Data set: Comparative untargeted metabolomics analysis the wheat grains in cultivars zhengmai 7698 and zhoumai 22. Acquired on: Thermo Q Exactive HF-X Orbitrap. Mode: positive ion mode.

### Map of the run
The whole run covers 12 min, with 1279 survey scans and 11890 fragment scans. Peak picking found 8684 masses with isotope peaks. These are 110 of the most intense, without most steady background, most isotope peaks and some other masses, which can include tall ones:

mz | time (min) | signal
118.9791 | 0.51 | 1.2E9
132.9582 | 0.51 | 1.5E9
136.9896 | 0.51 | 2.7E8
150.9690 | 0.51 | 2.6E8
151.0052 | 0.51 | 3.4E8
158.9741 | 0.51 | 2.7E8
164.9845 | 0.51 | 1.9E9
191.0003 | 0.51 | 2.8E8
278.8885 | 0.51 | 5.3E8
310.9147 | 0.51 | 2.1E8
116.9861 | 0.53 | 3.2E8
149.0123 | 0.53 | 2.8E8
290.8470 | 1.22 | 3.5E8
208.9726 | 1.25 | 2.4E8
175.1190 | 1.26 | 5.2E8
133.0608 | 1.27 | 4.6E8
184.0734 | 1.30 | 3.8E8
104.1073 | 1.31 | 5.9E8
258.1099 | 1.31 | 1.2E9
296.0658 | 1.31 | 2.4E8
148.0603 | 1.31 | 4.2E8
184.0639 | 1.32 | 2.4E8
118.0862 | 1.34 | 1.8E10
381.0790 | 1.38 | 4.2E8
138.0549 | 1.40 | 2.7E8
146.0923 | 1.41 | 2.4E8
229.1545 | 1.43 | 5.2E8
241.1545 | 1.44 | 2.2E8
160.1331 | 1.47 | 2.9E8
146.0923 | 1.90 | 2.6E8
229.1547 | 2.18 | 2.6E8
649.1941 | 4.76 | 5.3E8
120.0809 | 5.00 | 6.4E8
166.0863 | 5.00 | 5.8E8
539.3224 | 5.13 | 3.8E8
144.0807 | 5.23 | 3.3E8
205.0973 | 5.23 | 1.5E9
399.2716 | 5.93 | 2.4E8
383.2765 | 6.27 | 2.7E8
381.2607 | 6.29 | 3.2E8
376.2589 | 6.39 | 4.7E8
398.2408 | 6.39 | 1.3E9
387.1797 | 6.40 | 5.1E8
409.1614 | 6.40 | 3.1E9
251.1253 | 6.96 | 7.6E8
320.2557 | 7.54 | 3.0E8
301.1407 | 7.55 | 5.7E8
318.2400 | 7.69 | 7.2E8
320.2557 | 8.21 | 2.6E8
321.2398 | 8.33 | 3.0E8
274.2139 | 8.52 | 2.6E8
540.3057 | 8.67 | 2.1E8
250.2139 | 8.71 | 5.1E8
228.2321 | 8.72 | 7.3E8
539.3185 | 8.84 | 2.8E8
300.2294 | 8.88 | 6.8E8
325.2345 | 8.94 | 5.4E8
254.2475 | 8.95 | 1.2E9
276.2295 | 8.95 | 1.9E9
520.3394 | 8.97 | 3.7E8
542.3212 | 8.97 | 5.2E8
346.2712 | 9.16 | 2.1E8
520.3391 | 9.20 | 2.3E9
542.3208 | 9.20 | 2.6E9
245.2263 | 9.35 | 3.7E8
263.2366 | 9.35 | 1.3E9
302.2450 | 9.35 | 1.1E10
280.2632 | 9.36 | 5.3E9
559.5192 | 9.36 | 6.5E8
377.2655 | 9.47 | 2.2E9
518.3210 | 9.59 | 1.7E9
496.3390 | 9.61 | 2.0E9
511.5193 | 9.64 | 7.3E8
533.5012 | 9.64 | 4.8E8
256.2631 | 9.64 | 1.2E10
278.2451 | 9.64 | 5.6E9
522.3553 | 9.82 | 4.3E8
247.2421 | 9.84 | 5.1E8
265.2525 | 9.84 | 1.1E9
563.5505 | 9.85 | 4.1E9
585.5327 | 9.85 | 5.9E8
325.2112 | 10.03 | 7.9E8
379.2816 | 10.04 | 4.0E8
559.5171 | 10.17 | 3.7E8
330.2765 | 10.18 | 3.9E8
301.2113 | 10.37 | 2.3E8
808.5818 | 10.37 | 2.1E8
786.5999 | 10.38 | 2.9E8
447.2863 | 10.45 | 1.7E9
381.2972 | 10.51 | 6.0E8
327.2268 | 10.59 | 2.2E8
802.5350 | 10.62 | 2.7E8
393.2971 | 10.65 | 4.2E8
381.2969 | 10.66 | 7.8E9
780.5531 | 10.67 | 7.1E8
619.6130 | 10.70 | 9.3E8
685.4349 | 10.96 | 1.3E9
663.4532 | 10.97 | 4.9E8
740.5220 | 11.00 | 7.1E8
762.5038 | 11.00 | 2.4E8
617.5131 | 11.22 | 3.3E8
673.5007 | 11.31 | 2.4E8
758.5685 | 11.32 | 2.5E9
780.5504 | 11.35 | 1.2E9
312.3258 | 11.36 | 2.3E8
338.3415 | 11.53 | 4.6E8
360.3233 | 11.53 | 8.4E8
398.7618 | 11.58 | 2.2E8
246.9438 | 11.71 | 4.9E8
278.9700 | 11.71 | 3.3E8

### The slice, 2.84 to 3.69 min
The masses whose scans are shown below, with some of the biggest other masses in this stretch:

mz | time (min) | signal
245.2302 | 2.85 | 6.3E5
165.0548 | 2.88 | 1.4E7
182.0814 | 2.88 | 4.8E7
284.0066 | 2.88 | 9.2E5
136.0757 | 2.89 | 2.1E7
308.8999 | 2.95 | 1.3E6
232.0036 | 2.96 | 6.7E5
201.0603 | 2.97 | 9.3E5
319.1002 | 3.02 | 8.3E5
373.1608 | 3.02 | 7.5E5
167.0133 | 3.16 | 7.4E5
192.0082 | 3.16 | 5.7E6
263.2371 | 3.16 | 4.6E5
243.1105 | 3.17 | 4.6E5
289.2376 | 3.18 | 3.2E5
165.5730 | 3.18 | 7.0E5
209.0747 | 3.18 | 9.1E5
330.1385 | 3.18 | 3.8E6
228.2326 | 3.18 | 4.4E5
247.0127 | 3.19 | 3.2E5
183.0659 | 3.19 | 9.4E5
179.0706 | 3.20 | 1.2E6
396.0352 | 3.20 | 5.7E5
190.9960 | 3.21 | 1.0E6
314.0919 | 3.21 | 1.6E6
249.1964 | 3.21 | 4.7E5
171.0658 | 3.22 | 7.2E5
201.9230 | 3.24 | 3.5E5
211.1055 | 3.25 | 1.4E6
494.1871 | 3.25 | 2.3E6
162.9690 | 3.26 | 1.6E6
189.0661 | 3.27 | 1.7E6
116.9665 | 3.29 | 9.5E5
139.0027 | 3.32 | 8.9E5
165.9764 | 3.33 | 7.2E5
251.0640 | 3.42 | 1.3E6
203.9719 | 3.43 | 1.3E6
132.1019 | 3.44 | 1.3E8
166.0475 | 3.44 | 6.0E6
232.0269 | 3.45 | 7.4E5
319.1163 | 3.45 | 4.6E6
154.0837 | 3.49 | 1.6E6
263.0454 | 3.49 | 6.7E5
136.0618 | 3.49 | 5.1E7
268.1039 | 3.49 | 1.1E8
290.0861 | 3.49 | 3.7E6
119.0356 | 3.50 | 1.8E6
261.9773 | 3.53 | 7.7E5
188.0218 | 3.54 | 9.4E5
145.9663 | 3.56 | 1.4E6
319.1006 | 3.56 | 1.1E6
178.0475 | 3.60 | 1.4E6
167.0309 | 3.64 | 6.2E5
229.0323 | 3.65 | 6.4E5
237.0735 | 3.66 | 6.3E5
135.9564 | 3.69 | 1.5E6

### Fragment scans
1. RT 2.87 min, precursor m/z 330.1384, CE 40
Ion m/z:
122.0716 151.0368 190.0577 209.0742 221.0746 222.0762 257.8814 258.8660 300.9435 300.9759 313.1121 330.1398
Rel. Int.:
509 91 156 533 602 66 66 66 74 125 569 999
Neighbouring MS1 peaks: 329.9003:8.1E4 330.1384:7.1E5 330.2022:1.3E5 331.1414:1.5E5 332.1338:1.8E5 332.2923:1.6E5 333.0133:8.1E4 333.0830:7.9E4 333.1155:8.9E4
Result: Losses from the precursor: NH3 to 313.1121. Small ions: 122.0716 C6H8N3+. Ranked ion formulas (unconfirmed): C16H20N5OS+ 0.43. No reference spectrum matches.

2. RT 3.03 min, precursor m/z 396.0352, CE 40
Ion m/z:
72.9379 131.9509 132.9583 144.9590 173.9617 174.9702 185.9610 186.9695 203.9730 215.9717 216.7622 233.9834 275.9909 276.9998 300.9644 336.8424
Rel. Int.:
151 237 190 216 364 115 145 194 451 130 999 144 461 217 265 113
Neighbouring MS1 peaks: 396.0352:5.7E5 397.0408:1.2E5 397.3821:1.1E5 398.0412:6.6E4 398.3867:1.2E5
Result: Reads as inorganic or metal-containing ion. Estimated probability 0.80.

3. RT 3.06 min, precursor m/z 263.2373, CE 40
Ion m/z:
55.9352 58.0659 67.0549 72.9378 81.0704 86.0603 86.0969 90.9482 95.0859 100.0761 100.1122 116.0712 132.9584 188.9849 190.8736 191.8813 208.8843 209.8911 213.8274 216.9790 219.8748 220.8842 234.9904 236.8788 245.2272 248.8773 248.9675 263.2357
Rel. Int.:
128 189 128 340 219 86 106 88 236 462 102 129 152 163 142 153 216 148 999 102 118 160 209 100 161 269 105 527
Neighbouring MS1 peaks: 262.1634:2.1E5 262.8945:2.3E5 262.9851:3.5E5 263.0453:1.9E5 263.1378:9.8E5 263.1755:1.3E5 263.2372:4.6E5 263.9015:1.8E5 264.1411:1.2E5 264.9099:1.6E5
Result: Small ions: 95.0859 C7H11+, 81.0704 C6H9+, 67.0549 C5H7+, 58.0659 C3H8N+. No confident formula. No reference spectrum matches. The spectrum may be mixed.

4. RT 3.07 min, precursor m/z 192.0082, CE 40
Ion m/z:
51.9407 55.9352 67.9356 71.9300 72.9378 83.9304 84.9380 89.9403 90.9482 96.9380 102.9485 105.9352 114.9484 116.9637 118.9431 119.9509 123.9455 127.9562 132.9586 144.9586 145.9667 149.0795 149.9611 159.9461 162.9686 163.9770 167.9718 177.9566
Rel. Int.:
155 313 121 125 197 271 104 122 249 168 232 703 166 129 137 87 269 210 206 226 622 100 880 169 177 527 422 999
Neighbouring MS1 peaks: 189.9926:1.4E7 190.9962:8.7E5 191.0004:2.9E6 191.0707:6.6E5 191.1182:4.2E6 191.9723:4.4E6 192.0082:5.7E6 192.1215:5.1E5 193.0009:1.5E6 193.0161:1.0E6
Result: Reads as inorganic or metal-containing ion. Estimated probability 0.80. The spectrum may be mixed.

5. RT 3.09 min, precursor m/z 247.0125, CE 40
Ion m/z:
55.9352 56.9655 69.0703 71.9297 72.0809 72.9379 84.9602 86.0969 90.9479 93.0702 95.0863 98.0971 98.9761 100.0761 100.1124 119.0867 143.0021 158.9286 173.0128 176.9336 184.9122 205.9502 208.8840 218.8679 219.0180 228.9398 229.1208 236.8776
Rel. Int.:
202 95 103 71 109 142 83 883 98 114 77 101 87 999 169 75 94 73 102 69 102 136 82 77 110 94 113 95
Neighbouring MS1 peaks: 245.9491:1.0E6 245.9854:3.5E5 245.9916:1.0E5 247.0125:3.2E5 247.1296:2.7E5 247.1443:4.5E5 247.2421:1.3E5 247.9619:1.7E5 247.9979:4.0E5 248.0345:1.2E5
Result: No confident formula. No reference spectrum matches. The spectrum may be mixed.

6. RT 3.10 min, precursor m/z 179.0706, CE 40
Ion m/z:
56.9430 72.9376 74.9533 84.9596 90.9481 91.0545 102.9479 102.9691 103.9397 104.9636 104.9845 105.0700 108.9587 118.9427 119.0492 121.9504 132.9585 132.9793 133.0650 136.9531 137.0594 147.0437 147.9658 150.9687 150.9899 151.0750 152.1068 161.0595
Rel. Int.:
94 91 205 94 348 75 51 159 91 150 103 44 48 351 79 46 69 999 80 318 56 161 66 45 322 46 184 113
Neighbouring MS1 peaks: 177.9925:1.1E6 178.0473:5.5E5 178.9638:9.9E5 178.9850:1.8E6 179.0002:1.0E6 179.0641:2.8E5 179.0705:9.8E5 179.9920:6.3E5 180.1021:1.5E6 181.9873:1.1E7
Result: Ion formula probably C10H11O3+. The call may need more than this one scan. Some main peaks are unassigned, so the spectrum may be mixed. The spectrum may be mixed.

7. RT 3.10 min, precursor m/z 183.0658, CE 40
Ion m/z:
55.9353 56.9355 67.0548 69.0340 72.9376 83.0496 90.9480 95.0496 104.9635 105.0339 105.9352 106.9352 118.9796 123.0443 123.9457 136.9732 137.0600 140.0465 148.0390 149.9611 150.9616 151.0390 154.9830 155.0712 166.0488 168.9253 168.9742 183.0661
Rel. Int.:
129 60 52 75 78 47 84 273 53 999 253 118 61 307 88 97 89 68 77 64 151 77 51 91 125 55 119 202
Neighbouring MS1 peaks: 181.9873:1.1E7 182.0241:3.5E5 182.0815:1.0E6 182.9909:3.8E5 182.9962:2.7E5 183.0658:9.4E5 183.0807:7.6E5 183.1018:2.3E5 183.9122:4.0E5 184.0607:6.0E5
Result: Composition C9H11O4+; not identified further. Estimated probability 0.92.
Peak formulas, by exact mass: 67.0548 = C5H7+ (C4H4O4 lost); 69.0340 = C4H5O+ (C5H6O3 lost); 83.0496 = C5H7O+ (C4H4O3 lost); 95.0496 = C6H7O+ (C3H4O3 lost); 105.0339 = C7H5O+ (C2H6O3 lost); 123.0443 = C7H7O2+ (C2H4O2 lost); 137.0600 = C8H9O2+ (CH2O2 lost); 151.0390 = C8H7O3+ (CH4O lost); 155.0712 = C8H11O3+ (CO lost); 183.0661 = C9H11O4+ precursor

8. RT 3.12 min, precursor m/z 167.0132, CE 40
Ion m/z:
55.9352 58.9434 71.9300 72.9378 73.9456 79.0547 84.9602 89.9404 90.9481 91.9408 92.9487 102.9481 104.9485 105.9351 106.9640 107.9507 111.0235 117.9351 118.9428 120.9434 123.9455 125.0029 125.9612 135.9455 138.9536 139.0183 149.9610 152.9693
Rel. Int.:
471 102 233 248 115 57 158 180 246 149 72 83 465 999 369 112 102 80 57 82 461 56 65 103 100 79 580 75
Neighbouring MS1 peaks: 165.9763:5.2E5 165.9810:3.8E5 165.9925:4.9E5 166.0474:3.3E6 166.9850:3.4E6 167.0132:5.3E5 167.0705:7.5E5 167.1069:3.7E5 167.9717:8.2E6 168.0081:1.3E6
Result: Reads as inorganic or metal-containing ion. Estimated probability 0.80. The spectrum may be mixed.

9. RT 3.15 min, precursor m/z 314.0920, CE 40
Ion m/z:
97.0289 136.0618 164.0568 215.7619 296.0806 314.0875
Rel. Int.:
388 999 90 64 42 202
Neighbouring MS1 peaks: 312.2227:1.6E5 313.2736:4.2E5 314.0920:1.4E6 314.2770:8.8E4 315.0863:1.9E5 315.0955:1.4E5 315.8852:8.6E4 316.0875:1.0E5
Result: [M+H]+, C11H15N5O4S, CS(=O)CC1OC(n2cnc3c(N)ncnc32)C(O)C1O, 5'-Deoxy-5'-(methylsulfinyl)adenosine [level 2].
Peak formulas, by exact mass: 97.0289 = C5H5O2+; 136.0618 = C5H6N5+ protonated adenine; 164.0568 = C6H6N5O+ (C5H10O3S lost)

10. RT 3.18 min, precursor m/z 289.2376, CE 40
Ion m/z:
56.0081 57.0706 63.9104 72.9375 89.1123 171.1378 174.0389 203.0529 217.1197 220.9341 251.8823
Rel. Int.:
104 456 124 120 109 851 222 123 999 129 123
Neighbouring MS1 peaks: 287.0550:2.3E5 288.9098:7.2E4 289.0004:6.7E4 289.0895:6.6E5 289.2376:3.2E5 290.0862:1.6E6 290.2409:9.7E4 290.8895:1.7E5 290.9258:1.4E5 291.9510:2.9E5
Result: Ion formula probably C16H33O4+. This scan alone may not settle the call. The spectrum may be mixed.

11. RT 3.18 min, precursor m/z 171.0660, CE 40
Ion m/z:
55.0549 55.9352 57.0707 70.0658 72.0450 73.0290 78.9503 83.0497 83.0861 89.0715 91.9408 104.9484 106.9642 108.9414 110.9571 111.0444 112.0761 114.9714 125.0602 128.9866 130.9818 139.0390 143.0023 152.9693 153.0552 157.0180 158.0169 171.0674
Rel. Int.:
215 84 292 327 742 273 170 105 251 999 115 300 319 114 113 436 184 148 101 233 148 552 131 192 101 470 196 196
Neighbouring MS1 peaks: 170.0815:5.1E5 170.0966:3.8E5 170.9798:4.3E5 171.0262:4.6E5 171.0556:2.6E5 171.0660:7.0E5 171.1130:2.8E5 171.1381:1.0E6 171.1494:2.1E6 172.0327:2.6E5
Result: Losses from the precursor: CH4O to 139.0390, C2H4O2 to 111.0444. Small ions: 153.0552 C8H9O3+, 125.0602 C7H9O2+, 111.0444 C6H7O2+, 89.0715 C3H9N2O+, 83.0861 C6H11+, 83.0497 C5H7O+, 73.0290 C3H5O2+, 57.0707 C4H9+, 55.0549 C4H7+. No confident formula. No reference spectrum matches. The spectrum may be mixed.

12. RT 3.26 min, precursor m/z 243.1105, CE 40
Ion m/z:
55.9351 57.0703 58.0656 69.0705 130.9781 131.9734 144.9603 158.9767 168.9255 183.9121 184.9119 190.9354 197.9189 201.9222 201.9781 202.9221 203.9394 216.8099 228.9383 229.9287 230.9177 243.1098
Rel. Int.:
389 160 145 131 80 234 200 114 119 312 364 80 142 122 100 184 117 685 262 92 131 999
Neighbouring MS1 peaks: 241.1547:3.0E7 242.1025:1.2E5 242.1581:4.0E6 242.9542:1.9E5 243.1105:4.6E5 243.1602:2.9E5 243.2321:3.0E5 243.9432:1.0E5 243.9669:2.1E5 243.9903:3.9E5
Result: Composition C12H16N2NaO2+; not identified further. This ion alone may not settle the call. The spectrum may be mixed.

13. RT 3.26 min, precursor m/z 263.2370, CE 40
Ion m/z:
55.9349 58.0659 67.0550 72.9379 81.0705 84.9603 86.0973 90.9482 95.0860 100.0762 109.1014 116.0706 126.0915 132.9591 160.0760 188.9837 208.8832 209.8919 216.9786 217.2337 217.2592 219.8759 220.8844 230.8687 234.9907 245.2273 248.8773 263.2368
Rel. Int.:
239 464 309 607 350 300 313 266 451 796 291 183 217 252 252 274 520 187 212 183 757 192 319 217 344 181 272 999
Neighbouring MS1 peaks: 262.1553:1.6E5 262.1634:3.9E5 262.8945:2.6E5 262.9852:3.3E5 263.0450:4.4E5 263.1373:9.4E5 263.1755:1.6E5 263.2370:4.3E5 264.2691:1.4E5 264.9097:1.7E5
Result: Small ions: 109.1014 C8H13+, 95.0860 C7H11+, 81.0705 C6H9+, 67.0550 C5H7+, 58.0659 C3H8N+. No confident formula. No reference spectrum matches. The spectrum may be mixed.

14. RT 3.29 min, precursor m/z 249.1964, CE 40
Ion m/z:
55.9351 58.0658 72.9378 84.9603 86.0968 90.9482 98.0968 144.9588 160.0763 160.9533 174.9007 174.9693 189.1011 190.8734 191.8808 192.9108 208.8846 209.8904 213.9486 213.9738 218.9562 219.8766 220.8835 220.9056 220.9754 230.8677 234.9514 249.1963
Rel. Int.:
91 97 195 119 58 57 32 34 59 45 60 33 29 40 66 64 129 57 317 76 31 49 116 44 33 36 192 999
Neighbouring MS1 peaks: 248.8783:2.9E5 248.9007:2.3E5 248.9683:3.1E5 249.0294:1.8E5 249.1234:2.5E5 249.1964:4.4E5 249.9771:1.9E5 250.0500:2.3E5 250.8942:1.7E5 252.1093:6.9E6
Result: Reads as inorganic or metal-containing ion. Estimated probability 0.80. The spectrum may be mixed.

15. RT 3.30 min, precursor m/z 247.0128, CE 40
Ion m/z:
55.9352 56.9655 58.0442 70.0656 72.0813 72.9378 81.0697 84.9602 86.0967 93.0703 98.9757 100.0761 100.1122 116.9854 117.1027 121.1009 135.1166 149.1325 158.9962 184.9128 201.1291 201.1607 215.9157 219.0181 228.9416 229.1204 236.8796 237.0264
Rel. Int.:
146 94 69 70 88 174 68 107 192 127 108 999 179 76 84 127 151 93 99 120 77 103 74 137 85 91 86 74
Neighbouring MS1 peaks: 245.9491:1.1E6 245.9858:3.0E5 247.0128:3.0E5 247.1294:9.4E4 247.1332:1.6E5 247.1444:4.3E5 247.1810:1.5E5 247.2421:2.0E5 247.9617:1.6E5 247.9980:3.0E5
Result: No confident formula. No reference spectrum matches. The spectrum may be mixed.

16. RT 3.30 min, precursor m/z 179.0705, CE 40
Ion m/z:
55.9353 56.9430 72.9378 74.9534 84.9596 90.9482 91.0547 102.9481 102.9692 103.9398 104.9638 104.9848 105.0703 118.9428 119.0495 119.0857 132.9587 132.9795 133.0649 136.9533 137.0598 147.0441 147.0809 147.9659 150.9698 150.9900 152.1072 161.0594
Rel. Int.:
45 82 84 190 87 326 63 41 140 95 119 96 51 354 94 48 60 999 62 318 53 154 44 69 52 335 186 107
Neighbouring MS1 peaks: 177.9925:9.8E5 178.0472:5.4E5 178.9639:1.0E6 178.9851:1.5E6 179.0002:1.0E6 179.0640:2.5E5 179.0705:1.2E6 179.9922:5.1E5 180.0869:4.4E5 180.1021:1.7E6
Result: Ion formula probably C10H11O3+. The call may need more than this one scan. Some main peaks are unassigned, so the spectrum may be mixed. The spectrum may be mixed.

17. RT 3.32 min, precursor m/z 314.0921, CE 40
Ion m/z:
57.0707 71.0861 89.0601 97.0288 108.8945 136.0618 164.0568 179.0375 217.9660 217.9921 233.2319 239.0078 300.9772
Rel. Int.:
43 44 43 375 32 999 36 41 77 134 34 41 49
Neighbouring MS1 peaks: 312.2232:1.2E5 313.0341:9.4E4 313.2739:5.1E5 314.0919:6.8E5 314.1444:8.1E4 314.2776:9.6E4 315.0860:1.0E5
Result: Tentatively 5'-Deoxy-5'-(methylsulfinyl)adenosine, C[S+]([O-])CC1OC(n2cnc3c(N)ncnc32)C(O)C1O (C11H15N5O4S, [M+H]+). Estimated probability 0.70. Class: 5'-deoxyribonucleosides.
Chance of each structure for C11H15N5O4S [M+H]+: 70% 5'-Deoxy-5'-(methylsulfinyl)adenosine, C[S+]([O-])CC1OC(n2cnc3c(N)ncnc32)C(O)C1O; 30% other
Peak formulas, by exact mass: 57.0707 = C4H9+; 71.0861 = C5H11+; 89.0601 = C4H9O2+; 97.0288 = C5H5O2+; 179.0375 = C6H11O4S+ (C5H5N5 lost)

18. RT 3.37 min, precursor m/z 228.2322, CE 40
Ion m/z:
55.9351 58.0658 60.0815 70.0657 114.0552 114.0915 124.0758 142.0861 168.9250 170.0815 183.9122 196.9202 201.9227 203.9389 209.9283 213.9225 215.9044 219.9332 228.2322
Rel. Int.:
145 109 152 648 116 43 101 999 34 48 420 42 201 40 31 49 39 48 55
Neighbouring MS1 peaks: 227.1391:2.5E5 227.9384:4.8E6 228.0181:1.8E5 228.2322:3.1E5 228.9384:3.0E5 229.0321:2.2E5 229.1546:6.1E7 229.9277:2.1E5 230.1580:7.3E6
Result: Small ions: 70.0657 C4H8N+, 60.0815 C3H10N+, 58.0658 C3H8N+. Possible markers: 70.0657 (proline immonium). No confident formula. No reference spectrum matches. The spectrum may be mixed.

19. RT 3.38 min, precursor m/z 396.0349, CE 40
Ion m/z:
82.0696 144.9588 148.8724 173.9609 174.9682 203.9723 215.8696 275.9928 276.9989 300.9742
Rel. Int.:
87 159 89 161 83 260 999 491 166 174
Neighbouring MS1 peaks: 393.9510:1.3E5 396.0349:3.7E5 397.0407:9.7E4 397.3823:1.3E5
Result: Reads as inorganic or metal-containing ion. Estimated probability 0.80.

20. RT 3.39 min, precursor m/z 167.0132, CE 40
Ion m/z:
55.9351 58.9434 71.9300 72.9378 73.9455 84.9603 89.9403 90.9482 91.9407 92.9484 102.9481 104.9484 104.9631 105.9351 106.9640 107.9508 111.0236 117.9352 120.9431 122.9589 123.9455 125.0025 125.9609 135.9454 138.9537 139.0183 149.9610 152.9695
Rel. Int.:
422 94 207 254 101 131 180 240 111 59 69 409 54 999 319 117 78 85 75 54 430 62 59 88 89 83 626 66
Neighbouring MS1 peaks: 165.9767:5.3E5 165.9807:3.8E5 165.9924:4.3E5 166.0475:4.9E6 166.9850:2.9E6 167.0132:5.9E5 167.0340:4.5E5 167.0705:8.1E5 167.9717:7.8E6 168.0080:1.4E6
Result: Reads as inorganic or metal-containing ion. Estimated probability 0.80. The spectrum may be mixed.

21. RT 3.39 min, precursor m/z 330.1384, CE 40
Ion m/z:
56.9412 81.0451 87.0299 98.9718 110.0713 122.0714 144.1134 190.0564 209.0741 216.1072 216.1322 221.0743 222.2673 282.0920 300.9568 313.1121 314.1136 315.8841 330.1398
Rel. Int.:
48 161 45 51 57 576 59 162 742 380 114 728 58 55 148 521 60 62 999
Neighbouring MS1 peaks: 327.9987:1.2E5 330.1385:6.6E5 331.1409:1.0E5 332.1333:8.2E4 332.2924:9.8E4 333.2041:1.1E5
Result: Losses from the precursor: NH3 to 313.1121. Small ions: 144.1134 C6H14N3O+, 122.0714 C6H8N3+, 110.0713 C5H8N3+, 81.0451 C4H5N2+. No confident formula. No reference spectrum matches.

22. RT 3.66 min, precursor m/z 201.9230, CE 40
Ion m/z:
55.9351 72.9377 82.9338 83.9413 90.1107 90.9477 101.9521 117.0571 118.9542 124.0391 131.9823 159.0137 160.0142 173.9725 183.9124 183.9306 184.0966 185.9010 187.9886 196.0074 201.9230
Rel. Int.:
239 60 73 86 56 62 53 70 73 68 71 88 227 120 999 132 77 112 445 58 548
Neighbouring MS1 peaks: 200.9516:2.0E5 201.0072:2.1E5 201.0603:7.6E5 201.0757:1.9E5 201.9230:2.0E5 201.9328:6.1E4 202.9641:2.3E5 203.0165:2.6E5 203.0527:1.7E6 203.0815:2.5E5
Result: Reads as inorganic or metal-containing ion. Estimated probability 0.80. The spectrum may be mixed.

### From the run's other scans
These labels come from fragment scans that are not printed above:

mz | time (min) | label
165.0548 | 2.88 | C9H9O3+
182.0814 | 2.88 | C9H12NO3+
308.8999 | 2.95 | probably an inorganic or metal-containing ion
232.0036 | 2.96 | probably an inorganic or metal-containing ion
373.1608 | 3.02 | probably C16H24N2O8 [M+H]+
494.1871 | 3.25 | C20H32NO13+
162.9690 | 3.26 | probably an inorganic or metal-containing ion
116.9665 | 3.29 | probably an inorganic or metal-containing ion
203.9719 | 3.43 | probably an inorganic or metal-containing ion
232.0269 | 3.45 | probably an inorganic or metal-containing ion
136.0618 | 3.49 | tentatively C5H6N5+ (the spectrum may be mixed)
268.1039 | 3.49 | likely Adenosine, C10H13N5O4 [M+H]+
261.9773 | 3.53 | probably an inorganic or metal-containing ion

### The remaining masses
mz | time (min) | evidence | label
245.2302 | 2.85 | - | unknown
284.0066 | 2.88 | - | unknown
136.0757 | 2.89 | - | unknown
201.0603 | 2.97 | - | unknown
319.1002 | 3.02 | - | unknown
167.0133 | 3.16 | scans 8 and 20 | probably an inorganic or metal-containing ion
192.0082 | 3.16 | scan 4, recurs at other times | probably an inorganic or metal-containing ion (perhaps background, or a peak's tail)
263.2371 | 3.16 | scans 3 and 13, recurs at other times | unknown (perhaps background, or a peak's tail)
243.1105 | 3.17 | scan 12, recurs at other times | probably C12H16N2NaO2+ (the spectrum may be mixed) (perhaps background, or a peak's tail)
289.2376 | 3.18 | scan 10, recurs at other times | tentatively C16H33O4+ (the spectrum may be mixed) (perhaps background, or a peak's tail)
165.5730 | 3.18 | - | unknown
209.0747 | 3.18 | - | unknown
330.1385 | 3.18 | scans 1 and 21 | unknown
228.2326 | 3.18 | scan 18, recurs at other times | unknown (perhaps background, or a peak's tail)
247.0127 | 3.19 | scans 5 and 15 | unknown
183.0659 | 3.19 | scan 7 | C9H11O4+
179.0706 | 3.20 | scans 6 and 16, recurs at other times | tentatively C10H11O3+ (the spectrum may be mixed) (perhaps background, or a peak's tail)
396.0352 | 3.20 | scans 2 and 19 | probably an inorganic or metal-containing ion
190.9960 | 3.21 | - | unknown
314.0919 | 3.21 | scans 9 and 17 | putatively 5'-Deoxy-5'-(methylsulfinyl)adenosine, C11H15N5O4S [M+H]+
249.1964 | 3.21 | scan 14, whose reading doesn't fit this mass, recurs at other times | unknown (perhaps background, or a peak's tail)
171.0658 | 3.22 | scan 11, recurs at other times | unknown (perhaps background, or a peak's tail)
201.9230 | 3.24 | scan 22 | probably an inorganic or metal-containing ion
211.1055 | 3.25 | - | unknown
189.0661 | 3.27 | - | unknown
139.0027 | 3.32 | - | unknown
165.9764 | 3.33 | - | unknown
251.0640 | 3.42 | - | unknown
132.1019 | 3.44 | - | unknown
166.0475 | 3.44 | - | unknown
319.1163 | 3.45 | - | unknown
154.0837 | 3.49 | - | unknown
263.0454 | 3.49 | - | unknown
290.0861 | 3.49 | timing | probably [M+Na]+ of the molecule that gives 268.1039 (likely Adenosine)
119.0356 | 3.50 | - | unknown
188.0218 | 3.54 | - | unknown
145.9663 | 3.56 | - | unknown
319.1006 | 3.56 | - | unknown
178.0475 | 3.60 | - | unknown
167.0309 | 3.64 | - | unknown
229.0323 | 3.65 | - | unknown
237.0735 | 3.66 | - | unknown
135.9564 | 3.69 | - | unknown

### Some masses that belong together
- At 3.49 min, 2 masses probably come from one molecule, likely Adenosine (C10H13N5O4): 268.1039 [M+H]+ and 290.0861 [M+Na]+.